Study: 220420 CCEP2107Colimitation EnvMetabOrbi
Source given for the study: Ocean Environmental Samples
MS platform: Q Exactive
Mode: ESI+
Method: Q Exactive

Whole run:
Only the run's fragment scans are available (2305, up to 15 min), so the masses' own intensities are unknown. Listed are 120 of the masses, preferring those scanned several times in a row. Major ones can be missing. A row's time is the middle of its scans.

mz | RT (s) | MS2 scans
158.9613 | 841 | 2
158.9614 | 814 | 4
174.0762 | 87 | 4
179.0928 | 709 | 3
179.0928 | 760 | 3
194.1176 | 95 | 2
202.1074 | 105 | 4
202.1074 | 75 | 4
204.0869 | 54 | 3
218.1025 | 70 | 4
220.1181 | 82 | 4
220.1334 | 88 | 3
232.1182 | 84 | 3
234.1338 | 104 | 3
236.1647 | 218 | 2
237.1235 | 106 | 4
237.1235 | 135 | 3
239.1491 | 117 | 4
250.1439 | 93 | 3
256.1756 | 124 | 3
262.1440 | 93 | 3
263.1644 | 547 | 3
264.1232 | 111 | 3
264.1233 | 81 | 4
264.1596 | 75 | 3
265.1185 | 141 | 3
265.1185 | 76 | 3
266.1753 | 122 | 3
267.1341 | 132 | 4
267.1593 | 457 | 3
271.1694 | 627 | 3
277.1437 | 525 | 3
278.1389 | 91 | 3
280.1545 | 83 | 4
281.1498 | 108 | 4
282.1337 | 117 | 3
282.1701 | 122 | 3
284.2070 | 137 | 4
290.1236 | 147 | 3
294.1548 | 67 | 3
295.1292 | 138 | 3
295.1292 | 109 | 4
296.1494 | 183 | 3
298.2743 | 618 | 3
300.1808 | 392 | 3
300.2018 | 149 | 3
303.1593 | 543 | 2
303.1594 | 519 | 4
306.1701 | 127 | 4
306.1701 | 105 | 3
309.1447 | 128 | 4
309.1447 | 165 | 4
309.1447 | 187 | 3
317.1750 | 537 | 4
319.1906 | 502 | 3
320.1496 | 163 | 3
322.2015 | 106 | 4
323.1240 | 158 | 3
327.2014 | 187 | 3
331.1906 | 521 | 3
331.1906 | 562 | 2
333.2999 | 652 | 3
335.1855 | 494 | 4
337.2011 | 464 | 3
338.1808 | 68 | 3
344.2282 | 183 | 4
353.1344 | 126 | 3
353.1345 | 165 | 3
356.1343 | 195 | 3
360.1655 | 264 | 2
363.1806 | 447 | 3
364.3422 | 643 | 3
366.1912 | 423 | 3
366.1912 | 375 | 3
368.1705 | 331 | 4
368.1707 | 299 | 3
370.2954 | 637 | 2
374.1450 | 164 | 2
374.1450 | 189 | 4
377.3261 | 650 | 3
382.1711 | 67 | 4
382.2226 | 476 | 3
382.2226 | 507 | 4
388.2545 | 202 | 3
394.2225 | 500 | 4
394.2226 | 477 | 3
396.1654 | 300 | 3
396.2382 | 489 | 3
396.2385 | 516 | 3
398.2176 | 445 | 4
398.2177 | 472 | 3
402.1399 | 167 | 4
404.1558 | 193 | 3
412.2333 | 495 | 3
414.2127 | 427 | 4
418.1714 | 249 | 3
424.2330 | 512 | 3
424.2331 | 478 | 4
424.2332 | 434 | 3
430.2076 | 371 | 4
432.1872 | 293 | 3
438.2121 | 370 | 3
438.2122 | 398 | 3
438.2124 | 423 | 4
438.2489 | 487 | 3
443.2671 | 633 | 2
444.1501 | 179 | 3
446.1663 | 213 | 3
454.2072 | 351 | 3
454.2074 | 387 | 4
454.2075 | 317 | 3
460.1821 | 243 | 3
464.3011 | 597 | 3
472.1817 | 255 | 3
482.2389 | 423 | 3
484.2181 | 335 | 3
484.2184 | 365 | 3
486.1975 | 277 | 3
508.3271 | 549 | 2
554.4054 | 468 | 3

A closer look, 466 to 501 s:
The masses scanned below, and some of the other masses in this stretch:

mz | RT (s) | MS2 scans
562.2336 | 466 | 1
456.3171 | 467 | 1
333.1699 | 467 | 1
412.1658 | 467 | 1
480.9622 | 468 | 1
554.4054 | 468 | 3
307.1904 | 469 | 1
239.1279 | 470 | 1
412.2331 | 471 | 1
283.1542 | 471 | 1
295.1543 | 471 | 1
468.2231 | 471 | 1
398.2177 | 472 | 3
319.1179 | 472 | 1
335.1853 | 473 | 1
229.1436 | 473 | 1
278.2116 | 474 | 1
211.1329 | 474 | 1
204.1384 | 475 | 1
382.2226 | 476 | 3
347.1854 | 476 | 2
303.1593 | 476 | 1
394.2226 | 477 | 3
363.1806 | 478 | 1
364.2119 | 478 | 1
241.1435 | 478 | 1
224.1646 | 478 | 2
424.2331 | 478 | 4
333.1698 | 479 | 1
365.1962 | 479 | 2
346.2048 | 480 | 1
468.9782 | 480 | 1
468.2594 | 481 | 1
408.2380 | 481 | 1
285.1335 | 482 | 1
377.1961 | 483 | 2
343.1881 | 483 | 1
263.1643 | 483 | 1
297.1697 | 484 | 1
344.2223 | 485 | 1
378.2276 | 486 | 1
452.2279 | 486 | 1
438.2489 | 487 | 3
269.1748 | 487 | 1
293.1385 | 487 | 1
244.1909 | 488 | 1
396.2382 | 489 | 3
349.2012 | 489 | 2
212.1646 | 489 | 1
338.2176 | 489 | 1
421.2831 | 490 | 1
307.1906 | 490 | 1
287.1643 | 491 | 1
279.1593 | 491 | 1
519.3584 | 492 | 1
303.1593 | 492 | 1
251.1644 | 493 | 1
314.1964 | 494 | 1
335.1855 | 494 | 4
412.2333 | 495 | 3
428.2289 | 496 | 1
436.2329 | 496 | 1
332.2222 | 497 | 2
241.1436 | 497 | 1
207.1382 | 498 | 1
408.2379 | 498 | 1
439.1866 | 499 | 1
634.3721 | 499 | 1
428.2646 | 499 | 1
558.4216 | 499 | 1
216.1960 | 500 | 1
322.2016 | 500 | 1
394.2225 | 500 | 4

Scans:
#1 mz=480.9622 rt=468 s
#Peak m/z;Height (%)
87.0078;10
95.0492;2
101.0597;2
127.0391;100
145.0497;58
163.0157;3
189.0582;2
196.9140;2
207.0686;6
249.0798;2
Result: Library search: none. No confident formula. Small ions: 145.0497 C6H9O4+, 127.0391 C6H7O3+, 87.0078 C3H3O3+.

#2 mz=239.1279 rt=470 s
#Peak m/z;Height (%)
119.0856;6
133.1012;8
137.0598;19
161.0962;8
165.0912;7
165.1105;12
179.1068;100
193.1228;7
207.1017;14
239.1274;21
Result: Likely formula C13H18O4 ([M+H]+, ion C13H19O4+). Confidence 0.96.
Peak assignments:
- 239.1274 precursor
- 207.1017 C12H15O3+ loss of CH4O
- 193.1228 C12H17O2+ loss of CH2O2
- 179.1068 C11H15O2+ loss of C2H4O2
- 165.0912 C10H13O2+ loss of C3H6O2
- 161.0962 C11H13O+ loss of C2H6O3
- 137.0598 C8H9O2+
- 119.0856 C9H11+

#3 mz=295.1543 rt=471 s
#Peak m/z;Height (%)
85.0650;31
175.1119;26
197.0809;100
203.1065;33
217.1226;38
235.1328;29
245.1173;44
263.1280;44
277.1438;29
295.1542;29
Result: Likely formula C16H22O5 ([M+H]+, ion C16H23O5+). Confidence 0.79.
Chance of each structure for C16H22O5 [M+H]+:
- COC1=C(OC)C(=O)C(CC=C(C)CCCO)=C(C)C1=O, p=25%
- not listed, p=75%
Peak assignments:
- 295.1542 precursor
- 277.1438 C16H21O4+ loss of H2O
- 263.1280 C15H19O4+ loss of CH4O
- 245.1173 C15H17O3+
- 235.1328 C14H19O3+ loss of C2H4O2
- 217.1226 C14H17O2+ loss of C2H6O3
- 203.1065 C13H15O2+ loss of C3H8O3
- 197.0809 C10H13O4+ loss of C6H10O
- 175.1119 C12H15O+
- 85.0650 C5H9O+

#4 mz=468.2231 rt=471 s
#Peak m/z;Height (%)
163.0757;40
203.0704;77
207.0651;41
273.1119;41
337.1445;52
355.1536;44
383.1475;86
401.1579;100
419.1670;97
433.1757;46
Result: Composition C23H34NO9+; not identified further. Confidence 0.99.
Peak assignments:
- 355.1536 C21H23O5+
- 337.1445 C21H21O4+
- 273.1119 C16H17O4+
- 207.0651 C11H11O4+
- 203.0704 C12H11O3+
- 163.0757 C10H11O2+

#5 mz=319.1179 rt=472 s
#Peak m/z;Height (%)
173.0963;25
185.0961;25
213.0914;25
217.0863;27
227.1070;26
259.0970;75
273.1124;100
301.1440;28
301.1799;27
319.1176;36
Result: Composition C17H19O6+; not identified further. Confidence 0.99.
Peak assignments:
- 319.1176 precursor
- 273.1124 C16H17O4+ loss of CH2O2
- 259.0970 C15H15O4+ loss of C2H4O2
- 227.1070 C15H15O2+ loss of C2H4O4
- 217.0863 C13H13O3+
- 213.0914 C14H13O2+
- 185.0961 C13H13O+
- 173.0963 C12H13O+

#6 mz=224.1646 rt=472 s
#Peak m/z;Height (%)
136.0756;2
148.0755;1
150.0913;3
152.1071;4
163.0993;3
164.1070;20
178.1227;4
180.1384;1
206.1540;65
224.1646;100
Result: Likely formula C13H21NO2 ([M+H]+, ion C13H22NO2+). Confidence 0.86.
Peak assignments:
- 224.1646 precursor
- 206.1540 C13H20NO+ loss of H2O
- 178.1227 C11H16NO+ loss of C2H6O
- 164.1070 C10H14NO+ loss of C3H8O
- 152.1071 C9H14NO+ loss of C4H8O

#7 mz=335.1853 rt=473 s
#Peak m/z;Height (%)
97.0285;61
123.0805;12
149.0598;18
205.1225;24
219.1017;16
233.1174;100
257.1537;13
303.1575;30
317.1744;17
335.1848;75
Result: Composition C19H27O5+; not identified further. Confidence 1.00.
Peak assignments:
- 335.1848 precursor
- 317.1744 C19H25O4+ loss of H2O
- 257.1537 C17H21O2+ loss of C2H6O3
- 233.1174 C14H17O3+
- 219.1017 C13H15O3+
- 205.1225 C13H17O2+
- 149.0598 C9H9O2+
- 123.0805 C8H11O+
- 97.0285 C5H5O2+

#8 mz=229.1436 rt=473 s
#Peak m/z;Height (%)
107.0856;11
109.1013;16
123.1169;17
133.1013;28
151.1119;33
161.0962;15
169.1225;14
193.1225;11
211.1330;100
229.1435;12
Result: Likely formula C12H20O4 ([M+H]+, ion C12H21O4+). Confidence 0.99.
Peak assignments:
- 229.1435 precursor
- 211.1330 C12H19O3+ loss of H2O
- 193.1225 C12H17O2+ loss of 2 H2O
- 169.1225 C10H17O2+ loss of C2H4O2
- 161.0962 C11H13O+
- 151.1119 C10H15O+ loss of C2H6O3
- 123.1169 C9H15+
- 109.1013 C8H13+
- 107.0856 C8H11+

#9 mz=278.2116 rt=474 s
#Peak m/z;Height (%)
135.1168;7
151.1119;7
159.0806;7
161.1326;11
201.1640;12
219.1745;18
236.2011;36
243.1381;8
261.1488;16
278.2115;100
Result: Likely formula C17H27NO2 ([M+H]+, ion C17H28NO2+). Confidence 0.90.
Peak assignments:
- 278.2115 precursor
- 236.2011 C15H26NO+ loss of C2H2O
- 219.1745 C15H23O+ loss of C2H5NO
- 201.1640 C15H21+ loss of C2H7NO2
- 161.1326 C12H17+
- 151.1119 C10H15O+
- 135.1168 C10H15+

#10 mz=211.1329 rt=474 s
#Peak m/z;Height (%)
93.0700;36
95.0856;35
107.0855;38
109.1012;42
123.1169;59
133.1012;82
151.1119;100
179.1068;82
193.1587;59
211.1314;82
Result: Appears at about the same time as scan 8, and together they fit one molecule, C12H20O4, as [M+H]+ there and [M+H-H2O]+ here. So this ion is probably C12H19O3+.
Peak assignments:
- 211.1314 precursor
- 179.1068 C11H15O2+ loss of CH4O
- 151.1119 C10H15O+ loss of C2H4O2
- 123.1169 C9H15+ loss of C3H4O3
- 109.1012 C8H13+
- 107.0855 C8H11+
- 95.0856 C7H11+
- 93.0700 C7H9+

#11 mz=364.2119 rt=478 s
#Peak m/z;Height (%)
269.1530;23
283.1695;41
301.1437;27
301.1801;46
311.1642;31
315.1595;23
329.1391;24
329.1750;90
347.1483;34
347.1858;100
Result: Likely formula C20H26O5 ([M+NH4]+, ion C20H30NO5+). Confidence 0.96.
Peak assignments:
- 347.1858 C20H27O5+ loss of NH3
- 329.1750 C20H25O4+ loss of H2O + NH3
- 315.1595 C19H23O4+
- 311.1642 C20H23O3+ loss of 2 H2O + NH3
- 301.1801 C19H25O3+ loss of CH5NO2
- 301.1437 C18H21O4+
- 283.1695 C19H23O2+
- 269.1530 C18H21O2+

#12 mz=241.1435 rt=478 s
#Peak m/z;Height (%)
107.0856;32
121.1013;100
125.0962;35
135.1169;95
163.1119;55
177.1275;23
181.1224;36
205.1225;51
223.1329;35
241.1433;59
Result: Likely formula C13H20O4 ([M+H]+, ion C13H21O4+). Confidence 0.96.
Peak assignments:
- 241.1433 precursor
- 223.1329 C13H19O3+ loss of H2O
- 205.1225 C13H17O2+ loss of 2 H2O
- 181.1224 C11H17O2+ loss of C2H4O2
- 177.1275 C12H17O+ loss of CH2O2 + H2O
- 163.1119 C11H15O+ loss of C2H6O3
- 135.1169 C10H15+
- 125.0962 C8H13O+
- 121.1013 C9H13+
- 107.0856 C8H11+

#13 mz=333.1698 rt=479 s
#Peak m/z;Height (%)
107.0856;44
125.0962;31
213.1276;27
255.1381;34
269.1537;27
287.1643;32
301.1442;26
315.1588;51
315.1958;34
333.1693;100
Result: Composition C19H25O5+; not identified further. Confidence 1.00.
Peak assignments:
- 333.1693 precursor
- 315.1588 C19H23O4+ loss of H2O
- 301.1442 C18H21O4+ loss of CH4O
- 287.1643 C18H23O3+ loss of CH2O2
- 269.1537 C18H21O2+ loss of CH2O2 + H2O
- 255.1381 C17H19O2+ loss of C2H6O3
- 213.1276 C15H17O+
- 125.0962 C8H13O+
- 107.0856 C8H11+

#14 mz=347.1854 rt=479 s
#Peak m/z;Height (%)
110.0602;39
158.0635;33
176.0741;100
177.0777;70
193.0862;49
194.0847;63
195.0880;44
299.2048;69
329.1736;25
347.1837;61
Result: Tentative composition C20H27O5+. Confidence 0.88.
Peak assignments:
- 347.1837 precursor
- 193.0862 C11H13O3+

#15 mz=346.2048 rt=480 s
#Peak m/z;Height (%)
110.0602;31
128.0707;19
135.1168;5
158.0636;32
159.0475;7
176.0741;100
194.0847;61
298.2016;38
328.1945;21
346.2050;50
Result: Tentative composition C17H32NO4S+. Confidence 0.87.
Peak assignments:
- 346.2050 precursor
- 328.1945 C17H30NO3S+ loss of H2O
- 298.2016 C16H28NO4+ loss of CH4S
- 194.0847 C7H16NO3S+
- 176.0741 C7H14NO2S+
- 159.0475 C7H11O2S+
- 158.0636 C7H12NOS+
- 135.1168 C10H15+
- 128.0707 C6H10NO2+
- 110.0602 C6H8NO+

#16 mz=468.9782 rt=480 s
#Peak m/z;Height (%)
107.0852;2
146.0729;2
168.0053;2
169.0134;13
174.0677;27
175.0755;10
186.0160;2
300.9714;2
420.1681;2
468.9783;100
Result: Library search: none. No confident formula. Small ions: 107.0852 C8H11+.

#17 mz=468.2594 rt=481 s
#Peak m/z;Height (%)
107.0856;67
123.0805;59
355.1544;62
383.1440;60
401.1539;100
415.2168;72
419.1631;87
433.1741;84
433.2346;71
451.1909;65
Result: Likely formula C24H34O8 ([M+NH4]+, ion C24H38NO8+). Confidence 0.93.
Peak assignments:
- 355.1544 C21H23O5+
- 123.0805 C8H11O+
- 107.0856 C8H11+

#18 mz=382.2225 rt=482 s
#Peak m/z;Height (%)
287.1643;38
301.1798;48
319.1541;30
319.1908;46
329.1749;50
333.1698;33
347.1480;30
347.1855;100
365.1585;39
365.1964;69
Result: Likely formula C20H28O6 ([M+NH4]+, ion C20H32NO6+). Confidence 0.96.
Peak assignments:
- 365.1964 C20H29O6+ loss of NH3
- 347.1855 C20H27O5+ loss of H2O + NH3
- 333.1698 C19H25O5+
- 329.1749 C20H25O4+ loss of 2 H2O + NH3
- 319.1908 C19H27O4+ loss of CH5NO2
- 319.1541 C18H23O5+
- 301.1798 C19H25O3+
- 287.1643 C18H23O3+

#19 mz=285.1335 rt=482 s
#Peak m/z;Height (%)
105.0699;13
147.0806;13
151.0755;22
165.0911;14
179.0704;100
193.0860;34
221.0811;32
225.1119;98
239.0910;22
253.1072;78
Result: Likely formula C14H20O6 ([M+H]+, ion C14H21O6+). Confidence 0.99.
Peak assignments:
- 253.1072 C13H17O5+ loss of CH4O
- 239.0910 C12H15O5+ loss of C2H6O
- 225.1119 C12H17O4+ loss of C2H4O2
- 221.0811 C12H13O4+
- 193.0860 C11H13O3+ loss of C3H8O3
- 179.0704 C10H11O3+
- 165.0911 C10H13O2+
- 151.0755 C9H11O2+
- 147.0806 C10H11O+
- 105.0699 C8H9+

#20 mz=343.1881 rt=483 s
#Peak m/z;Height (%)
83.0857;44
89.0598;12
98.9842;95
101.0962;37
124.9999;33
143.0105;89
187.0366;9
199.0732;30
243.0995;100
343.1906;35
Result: Tentatively bis(2-butoxyethyl) 2-hydroxyethyl phosphate, CCCCOCCOP(=O)(OCCO)OCCOCCCC (C14H31O7P, [M+H]+). Confidence 0.60. Likely class: Organic phosphoric acids and derivatives.
Chance of each structure for C14H31O7P [M+H]+:
- bis(2-butoxyethyl) 2-hydroxyethyl phosphate, CCCCOCCOP(=O)(OCCO)OCCOCCCC, p=60%
- CCCCOCCOCCOP(=O)(O)OCCOCCCC (in silico), p=5%
- not listed, p=35%
Peak assignments:
- 343.1906 precursor
- 243.0995 C8H20O6P+
- 199.0732 C6H16O5P+
- 187.0366 C4H12O6P+
- 143.0105 C2H8O5P+
- 124.9999 C2H6O4P+
- 101.0962 C6H13O+
- 98.9842 H4O4P+
- 89.0598 C4H9O2+
- 83.0857 C6H11+

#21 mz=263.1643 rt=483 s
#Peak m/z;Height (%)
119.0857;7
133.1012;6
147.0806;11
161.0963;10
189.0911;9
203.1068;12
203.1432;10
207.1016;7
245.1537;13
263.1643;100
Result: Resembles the [M+H]+ spectrum of Damsin (C=C1C(=O)OC2C1CCC(C)C1CCC(=O)C12C, m/z 249.1485); the precursor differs by +CH2. So [M+H]+ of C16H22O3. The scaffold is a hypothesis.
Peak assignments:
- 263.1643 precursor
- 245.1537 C16H21O2+ loss of H2O
- 203.1432 C14H19O+ loss of C2H4O2
- 203.1068 C13H15O2+ loss of C3H8O
- 189.0911 C12H13O2+ loss of C4H10O
- 161.0963 C11H13O+
- 147.0806 C10H11O+
- 119.0857 C9H11+

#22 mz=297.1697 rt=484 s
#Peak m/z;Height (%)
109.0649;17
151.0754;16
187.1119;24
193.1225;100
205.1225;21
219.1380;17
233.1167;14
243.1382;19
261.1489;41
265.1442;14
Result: Likely formula C16H24O5 ([M+H]+, ion C16H25O5+). Confidence 0.70.
Peak assignments:
- 265.1442 C15H21O4+ loss of CH4O
- 261.1489 C16H21O3+ loss of 2 H2O
- 243.1382 C16H19O2+ loss of 3 H2O
- 233.1167 C14H17O3+
- 219.1380 C14H19O2+ loss of C2H6O3
- 205.1225 C13H17O2+ loss of C3H8O3
- 193.1225 C12H17O2+
- 187.1119 C13H15O+
- 151.0754 C9H11O2+
- 109.0649 C7H9O+

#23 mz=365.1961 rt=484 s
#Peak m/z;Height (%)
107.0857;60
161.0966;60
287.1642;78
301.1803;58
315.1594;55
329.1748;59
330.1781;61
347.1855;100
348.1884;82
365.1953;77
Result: Comes out with scan 18, and the two masses fit one molecule, C20H28O6, as [M+NH4]+ there and [M+H]+ here. So this ion is probably C20H29O6+.
Peak assignments:
- 365.1953 precursor
- 347.1855 C20H27O5+ loss of H2O
- 329.1748 C20H25O4+ loss of 2 H2O
- 315.1594 C19H23O4+
- 301.1803 C19H25O3+ loss of CH2O2 + H2O
- 287.1642 C18H23O3+ loss of C2H6O3
- 161.0966 C11H13O+
- 107.0857 C8H11+

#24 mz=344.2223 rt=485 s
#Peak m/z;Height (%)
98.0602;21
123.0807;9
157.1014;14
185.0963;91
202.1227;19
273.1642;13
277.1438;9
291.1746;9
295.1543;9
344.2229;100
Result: Composition C21H30NO3+; not identified further. Confidence 1.00.
Peak assignments:
- 344.2229 precursor
- 291.1746 C21H23O+ loss of 2 H2O + NH3
- 273.1642 C21H21+
- 202.1227 C13H16NO+
- 185.0963 C13H13O+
- 157.1014 C12H13+
- 123.0807 C8H11O+
- 98.0602 C5H8NO+

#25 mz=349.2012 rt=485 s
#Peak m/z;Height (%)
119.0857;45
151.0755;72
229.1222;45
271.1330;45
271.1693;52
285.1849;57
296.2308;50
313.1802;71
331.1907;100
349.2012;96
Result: Composition C20H29O5+; not identified further. Confidence 1.00.
Peak assignments:
- 349.2012 precursor
- 331.1907 C20H27O4+ loss of H2O
- 313.1802 C20H25O3+ loss of 2 H2O
- 285.1849 C19H25O2+ loss of CH2O2 + H2O
- 271.1693 C18H23O2+ loss of C2H6O3
- 271.1330 C17H19O3+
- 229.1222 C15H17O2+
- 151.0755 C9H11O2+
- 119.0857 C9H11+

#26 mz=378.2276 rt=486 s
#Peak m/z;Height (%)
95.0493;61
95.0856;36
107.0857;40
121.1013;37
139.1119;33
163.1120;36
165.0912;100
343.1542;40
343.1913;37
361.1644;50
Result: Likely formula C21H28O5 ([M+NH4]+, ion C21H32NO5+). Confidence 0.97.
Peak assignments:
- 343.1913 C21H27O4+ loss of H2O + NH3
- 165.0912 C10H13O2+
- 163.1120 C11H15O+
- 139.1119 C9H15O+
- 121.1013 C9H13+
- 107.0857 C8H11+
- 95.0856 C7H11+
- 95.0493 C6H7O+

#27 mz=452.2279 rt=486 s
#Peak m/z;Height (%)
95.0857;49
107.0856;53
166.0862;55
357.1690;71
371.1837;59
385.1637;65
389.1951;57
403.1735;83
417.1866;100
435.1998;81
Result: Composition C23H34NO8+; not identified further. Confidence 1.00.
Peak assignments:
- 357.1690 C21H25O5+
- 166.0862 C9H12NO2+
- 107.0856 C8H11+
- 95.0857 C7H11+

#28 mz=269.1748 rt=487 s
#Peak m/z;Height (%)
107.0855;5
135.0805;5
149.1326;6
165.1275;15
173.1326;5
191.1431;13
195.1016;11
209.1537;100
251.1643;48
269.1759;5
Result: Likely formula C15H24O4 ([M+H]+, ion C15H25O4+). Confidence 0.93.
Peak assignments:
- 269.1759 precursor
- 251.1643 C15H23O3+ loss of H2O
- 209.1537 C13H21O2+ loss of C2H4O2
- 195.1016 C11H15O3+ loss of C4H10O
- 191.1431 C13H19O+ loss of C2H6O3
- 173.1326 C13H17+
- 165.1275 C11H17O+
- 149.1326 C11H17+
- 135.0805 C9H11O+
- 107.0855 C8H11+

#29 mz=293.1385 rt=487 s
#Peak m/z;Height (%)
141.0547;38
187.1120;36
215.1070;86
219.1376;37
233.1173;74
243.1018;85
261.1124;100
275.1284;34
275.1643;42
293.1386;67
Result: Composition C16H21O5+; not identified further. Confidence 1.00.
Peak assignments:
- 293.1386 precursor
- 275.1284 C16H19O4+ loss of H2O
- 261.1124 C15H17O4+ loss of CH4O
- 243.1018 C15H15O3+
- 233.1173 C14H17O3+ loss of C2H4O2
- 219.1376 C14H19O2+ loss of C2H2O3
- 215.1070 C14H15O2+ loss of C2H6O3
- 187.1120 C13H15O+
- 141.0547 C7H9O3+

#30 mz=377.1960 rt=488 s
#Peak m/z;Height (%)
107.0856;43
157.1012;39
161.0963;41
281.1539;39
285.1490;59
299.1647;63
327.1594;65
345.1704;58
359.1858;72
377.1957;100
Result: Composition C21H29O6+; not identified further. Confidence 1.00.
Peak assignments:
- 377.1957 precursor
- 359.1858 C21H27O5+ loss of H2O
- 345.1704 C20H25O5+ loss of CH4O
- 327.1594 C20H23O4+
- 299.1647 C19H23O3+ loss of C2H6O3
- 285.1490 C18H21O3+ loss of C3H8O3
- 281.1539 C19H21O2+
- 161.0963 C11H13O+
- 157.1012 C12H13+
- 107.0856 C8H11+

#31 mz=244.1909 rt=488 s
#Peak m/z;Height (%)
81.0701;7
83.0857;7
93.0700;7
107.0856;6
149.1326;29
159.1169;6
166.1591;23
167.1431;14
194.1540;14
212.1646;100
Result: Likely formula C13H25NO3 ([M+H]+, ion C13H26NO3+). Confidence 1.00.
Peak assignments:
- 212.1646 C12H22NO2+ loss of CH4O
- 194.1540 C12H20NO+
- 167.1431 C11H19O+ loss of C2H7NO2
- 166.1591 C11H20N+ loss of C2H6O3
- 159.1169 C12H15+
- 149.1326 C11H17+
- 107.0856 C8H11+
- 93.0700 C7H9+
- 83.0857 C6H11+
- 81.0701 C6H9+

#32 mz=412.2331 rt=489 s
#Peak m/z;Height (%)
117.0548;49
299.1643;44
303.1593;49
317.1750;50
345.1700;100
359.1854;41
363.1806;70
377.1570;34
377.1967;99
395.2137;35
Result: Likely formula C21H30O7 ([M+NH4]+, ion C21H34NO7+). Confidence 0.97.
Peak assignments:
- 377.1967 C21H29O6+ loss of H2O + NH3
- 363.1806 C20H27O6+
- 359.1854 C21H27O5+ loss of 2 H2O + NH3
- 345.1700 C20H25O5+
- 317.1750 C19H25O4+
- 303.1593 C18H23O4+
- 299.1643 C19H23O3+
- 117.0548 C5H9O3+

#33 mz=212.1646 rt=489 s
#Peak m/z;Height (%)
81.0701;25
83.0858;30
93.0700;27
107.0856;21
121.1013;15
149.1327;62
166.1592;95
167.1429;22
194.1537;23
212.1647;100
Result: Composition C12H22NO2+; not identified further. Confidence 1.00.
Peak assignments:
- 212.1647 precursor
- 194.1537 C12H20NO+ loss of H2O
- 167.1429 C11H19O+ loss of CH3NO
- 166.1592 C11H20N+ loss of CH2O2
- 149.1327 C11H17+ loss of CH5NO2
- 121.1013 C9H13+ loss of C3H9NO2
- 107.0856 C8H11+
- 93.0700 C7H9+
- 83.0858 C6H11+
- 81.0701 C6H9+

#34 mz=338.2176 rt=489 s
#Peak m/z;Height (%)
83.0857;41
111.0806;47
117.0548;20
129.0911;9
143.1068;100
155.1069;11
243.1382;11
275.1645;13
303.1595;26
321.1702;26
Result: Likely formula C15H28O7 ([M+NH4]+, ion C15H32NO7+). Confidence 0.99.
Peak assignments:
- 155.1069 C9H15O2+
- 143.1068 C8H15O2+
- 129.0911 C7H13O2+
- 117.0548 C5H9O3+
- 111.0806 C7H11O+
- 83.0857 C6H11+

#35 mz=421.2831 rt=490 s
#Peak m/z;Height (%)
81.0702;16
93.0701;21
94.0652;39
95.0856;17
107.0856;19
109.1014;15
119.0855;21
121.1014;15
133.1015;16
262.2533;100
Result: Tentative composition C20H42N2O5P+. This scan alone may not settle the call. Confidence 0.69.
Peak assignments:
- 262.2533 C18H32N+
- 121.1014 C9H13+
- 119.0855 C9H11+
- 109.1014 C8H13+
- 107.0856 C8H11+
- 95.0856 C7H11+
- 94.0652 C6H8N+
- 93.0701 C7H9+
- 81.0702 C6H9+

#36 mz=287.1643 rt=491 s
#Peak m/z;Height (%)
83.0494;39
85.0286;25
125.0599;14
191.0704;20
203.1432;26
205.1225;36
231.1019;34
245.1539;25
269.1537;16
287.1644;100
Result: Composition C18H23O3+; not identified further. Confidence 0.99.
Peak assignments:
- 287.1644 precursor
- 269.1537 C18H21O2+ loss of H2O
- 245.1539 C16H21O2+ loss of C2H2O
- 231.1019 C14H15O3+ loss of C4H8
- 205.1225 C13H17O2+ loss of C5H6O
- 203.1432 C14H19O+ loss of C4H4O2
- 191.0704 C11H11O3+ loss of C7H12
- 125.0599 C7H9O2+
- 85.0286 C4H5O2+
- 83.0494 C5H7O+

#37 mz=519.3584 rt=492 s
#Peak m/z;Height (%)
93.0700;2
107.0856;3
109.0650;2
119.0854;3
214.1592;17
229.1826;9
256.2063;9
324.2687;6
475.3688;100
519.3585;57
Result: Likely formula C33H46N2O3 ([M+H]+, ion C33H47N2O3+). Confidence 0.70.
Peak assignments:
- 519.3585 precursor
- 475.3688 C32H47N2O+ loss of CO2
- 324.2687 C23H34N+
- 256.2063 C18H26N+
- 214.1592 C15H20N+

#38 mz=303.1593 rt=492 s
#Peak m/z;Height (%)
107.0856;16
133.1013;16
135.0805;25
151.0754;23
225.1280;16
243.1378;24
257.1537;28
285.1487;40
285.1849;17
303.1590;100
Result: Composition C18H23O4+; not identified further. Confidence 1.00.
Peak assignments:
- 303.1590 precursor
- 285.1487 C18H21O3+ loss of H2O
- 257.1537 C17H21O2+ loss of CH2O2
- 243.1378 C16H19O2+ loss of C2H4O2
- 225.1280 C16H17O+ loss of C2H6O3
- 151.0754 C9H11O2+
- 135.0805 C9H11O+
- 107.0856 C8H11+

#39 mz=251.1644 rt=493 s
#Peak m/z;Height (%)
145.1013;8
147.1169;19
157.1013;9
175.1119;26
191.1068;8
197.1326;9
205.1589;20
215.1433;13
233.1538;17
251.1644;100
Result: Likely formula C15H22O3 ([M+H]+, ion C15H23O3+). Confidence 0.92.
Peak assignments:
- 251.1644 precursor
- 233.1538 C15H21O2+ loss of H2O
- 215.1433 C15H19O+ loss of 2 H2O
- 205.1589 C14H21O+ loss of CH2O2
- 197.1326 C15H17+ loss of 3 H2O
- 191.1068 C12H15O2+ loss of C3H8O
- 175.1119 C12H15O+ loss of C3H8O2
- 157.1013 C12H13+
- 147.1169 C11H15+

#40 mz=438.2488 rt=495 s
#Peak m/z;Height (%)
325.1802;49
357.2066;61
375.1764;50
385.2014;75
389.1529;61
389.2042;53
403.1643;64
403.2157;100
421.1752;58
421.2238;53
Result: Likely formula C23H32O7 ([M+NH4]+, ion C23H36NO7+). Confidence 0.96.
Peak assignments:
- 421.2238 C23H33O7+ loss of NH3
- 385.2014 C23H29O5+ loss of 2 H2O + NH3
- 357.2066 C22H29O4+
- 325.1802 C21H25O3+

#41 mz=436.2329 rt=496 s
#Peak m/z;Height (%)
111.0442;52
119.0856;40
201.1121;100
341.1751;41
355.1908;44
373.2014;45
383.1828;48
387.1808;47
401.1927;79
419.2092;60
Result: Likely formula C23H30O7 ([M+NH4]+, ion C23H34NO7+). Confidence 0.90.
Peak assignments:
- 387.1808 C22H27O6+
- 373.2014 C22H29O5+ loss of CH5NO2
- 355.1908 C22H27O4+
- 341.1751 C21H25O4+
- 201.1121 C10H17O4+
- 119.0856 C9H11+
- 111.0442 C6H7O2+

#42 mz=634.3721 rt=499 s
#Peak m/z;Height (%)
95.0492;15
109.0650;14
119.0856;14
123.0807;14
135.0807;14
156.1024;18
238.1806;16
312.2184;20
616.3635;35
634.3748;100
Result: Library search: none. No confident formula. Small ions: 156.1024 C8H14NO2+, 135.0807 C9H11O+, 123.0807 C8H11O+, 119.0856 C9H11+, 109.0650 C7H9O+, 95.0492 C6H7O+.

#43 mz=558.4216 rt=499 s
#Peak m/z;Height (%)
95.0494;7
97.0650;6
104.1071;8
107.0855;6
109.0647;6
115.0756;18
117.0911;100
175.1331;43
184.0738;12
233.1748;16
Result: Tentatively PPG (9), CC(O)COC(C)COC(C)COC(C)COC(C)COC(C)COC(C)COC(C)COC(C)CO (C27H56O10, [M+NH4]+). Confidence 0.61.
Chance of each structure for C27H56O10 [M+NH4]+:
- PPG (9), CC(O)COC(C)COC(C)COC(C)COC(C)COC(C)COC(C)COC(C)COC(C)CO, p=61%
- not listed, p=39%
Peak assignments:
- 233.1748 C12H25O4+
- 175.1331 C9H19O3+
- 117.0911 C6H13O2+
- 115.0756 C6H11O2+
- 109.0647 C7H9O+
- 107.0855 C8H11+
- 97.0650 C6H9O+
- 95.0494 C6H7O+

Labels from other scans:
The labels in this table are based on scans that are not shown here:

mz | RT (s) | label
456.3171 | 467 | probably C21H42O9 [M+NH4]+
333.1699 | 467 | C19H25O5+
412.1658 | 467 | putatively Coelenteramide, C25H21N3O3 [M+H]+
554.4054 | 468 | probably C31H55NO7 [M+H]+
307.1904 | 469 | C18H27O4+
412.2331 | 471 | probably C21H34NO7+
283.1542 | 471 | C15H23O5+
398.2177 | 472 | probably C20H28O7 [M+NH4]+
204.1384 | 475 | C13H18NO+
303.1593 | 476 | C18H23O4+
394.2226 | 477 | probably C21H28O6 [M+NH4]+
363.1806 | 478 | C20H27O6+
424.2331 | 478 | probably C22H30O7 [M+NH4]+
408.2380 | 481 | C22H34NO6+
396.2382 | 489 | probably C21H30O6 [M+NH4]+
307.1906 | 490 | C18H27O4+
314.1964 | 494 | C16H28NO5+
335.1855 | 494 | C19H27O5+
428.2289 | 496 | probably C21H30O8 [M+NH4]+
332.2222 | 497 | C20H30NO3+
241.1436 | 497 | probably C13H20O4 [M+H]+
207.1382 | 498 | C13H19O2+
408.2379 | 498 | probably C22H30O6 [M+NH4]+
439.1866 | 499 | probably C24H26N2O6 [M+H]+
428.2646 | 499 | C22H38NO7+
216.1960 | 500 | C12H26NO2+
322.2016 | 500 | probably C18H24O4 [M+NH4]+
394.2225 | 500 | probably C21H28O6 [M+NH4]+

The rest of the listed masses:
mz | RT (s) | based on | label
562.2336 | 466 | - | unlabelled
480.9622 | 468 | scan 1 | unlabelled
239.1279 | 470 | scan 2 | probably C13H18O4 [M+H]+
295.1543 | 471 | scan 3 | probably C16H22O5 [M+H]+
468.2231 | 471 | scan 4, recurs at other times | C23H34NO9+ (perhaps background, or a peak's tail)
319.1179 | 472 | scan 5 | C17H19O6+
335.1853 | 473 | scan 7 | C19H27O5+
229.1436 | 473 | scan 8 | probably C12H20O4 [M+H]+
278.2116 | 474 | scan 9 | probably C17H27NO2 [M+H]+
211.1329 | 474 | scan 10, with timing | probably [M+H-H2O]+ of the molecule that gives 229.1436 (C12H20O4)
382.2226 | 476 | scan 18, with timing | probably [M+NH4]+ of the molecule that gives 365.1962 (C20H28O6)
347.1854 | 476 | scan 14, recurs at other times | tentatively C20H27O5+ (perhaps background, or a peak's tail)
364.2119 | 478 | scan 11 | probably C20H26O5 [M+NH4]+
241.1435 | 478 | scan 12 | probably C13H20O4 [M+H]+
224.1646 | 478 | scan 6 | probably C13H21NO2 [M+H]+
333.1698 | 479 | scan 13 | C19H25O5+
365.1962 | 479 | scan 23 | probably C20H28O6 [M+H]+
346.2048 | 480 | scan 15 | tentatively C17H32NO4S+
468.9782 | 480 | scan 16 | unlabelled
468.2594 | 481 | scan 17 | probably C24H34O8 [M+NH4]+
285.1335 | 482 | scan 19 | probably C14H20O6 [M+H]+
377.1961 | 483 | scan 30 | C21H29O6+
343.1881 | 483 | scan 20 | tentatively bis(2-butoxyethyl) 2-hydroxyethyl phosphate, C14H31O7P [M+H]+, usually a lab contaminant
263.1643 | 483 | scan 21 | probably C16H22O3 [M+H]+
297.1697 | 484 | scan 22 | probably C16H24O5 [M+H]+
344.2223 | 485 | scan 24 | C21H30NO3+
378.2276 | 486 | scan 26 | probably C21H28O5 [M+NH4]+
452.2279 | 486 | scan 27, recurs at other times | C23H34NO8+ (perhaps background, or a peak's tail)
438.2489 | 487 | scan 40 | probably C23H32O7 [M+NH4]+
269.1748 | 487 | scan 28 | probably C15H24O4 [M+H]+
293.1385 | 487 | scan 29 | C16H21O5+
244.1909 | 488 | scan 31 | probably C13H25NO3 [M+H]+
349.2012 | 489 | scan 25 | C20H29O5+
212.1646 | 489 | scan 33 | C12H22NO2+
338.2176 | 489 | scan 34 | probably C15H28O7 [M+NH4]+
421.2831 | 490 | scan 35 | tentatively C20H42N2O5P+
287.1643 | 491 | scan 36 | C18H23O3+
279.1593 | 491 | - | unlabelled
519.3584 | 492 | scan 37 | probably C33H46N2O3 [M+H]+
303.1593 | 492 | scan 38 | C18H23O4+
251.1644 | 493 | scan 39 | probably C15H22O3 [M+H]+
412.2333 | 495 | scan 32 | probably C21H30O7 [M+NH4]+
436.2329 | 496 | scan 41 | probably C23H30O7 [M+NH4]+
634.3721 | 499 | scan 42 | unlabelled
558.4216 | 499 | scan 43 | tentatively PPG (9), C27H56O10 [M+NH4]+, usually a lab contaminant

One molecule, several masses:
- At 473 s, 2 masses probably come from one molecule, C12H20O4: 229.1436 [M+H]+ and 211.1329 [M+H-H2O]+.
- At 479 s, 2 masses probably come from one molecule, C20H28O6: 365.1962 [M+H]+ and 382.2226 [M+NH4]+.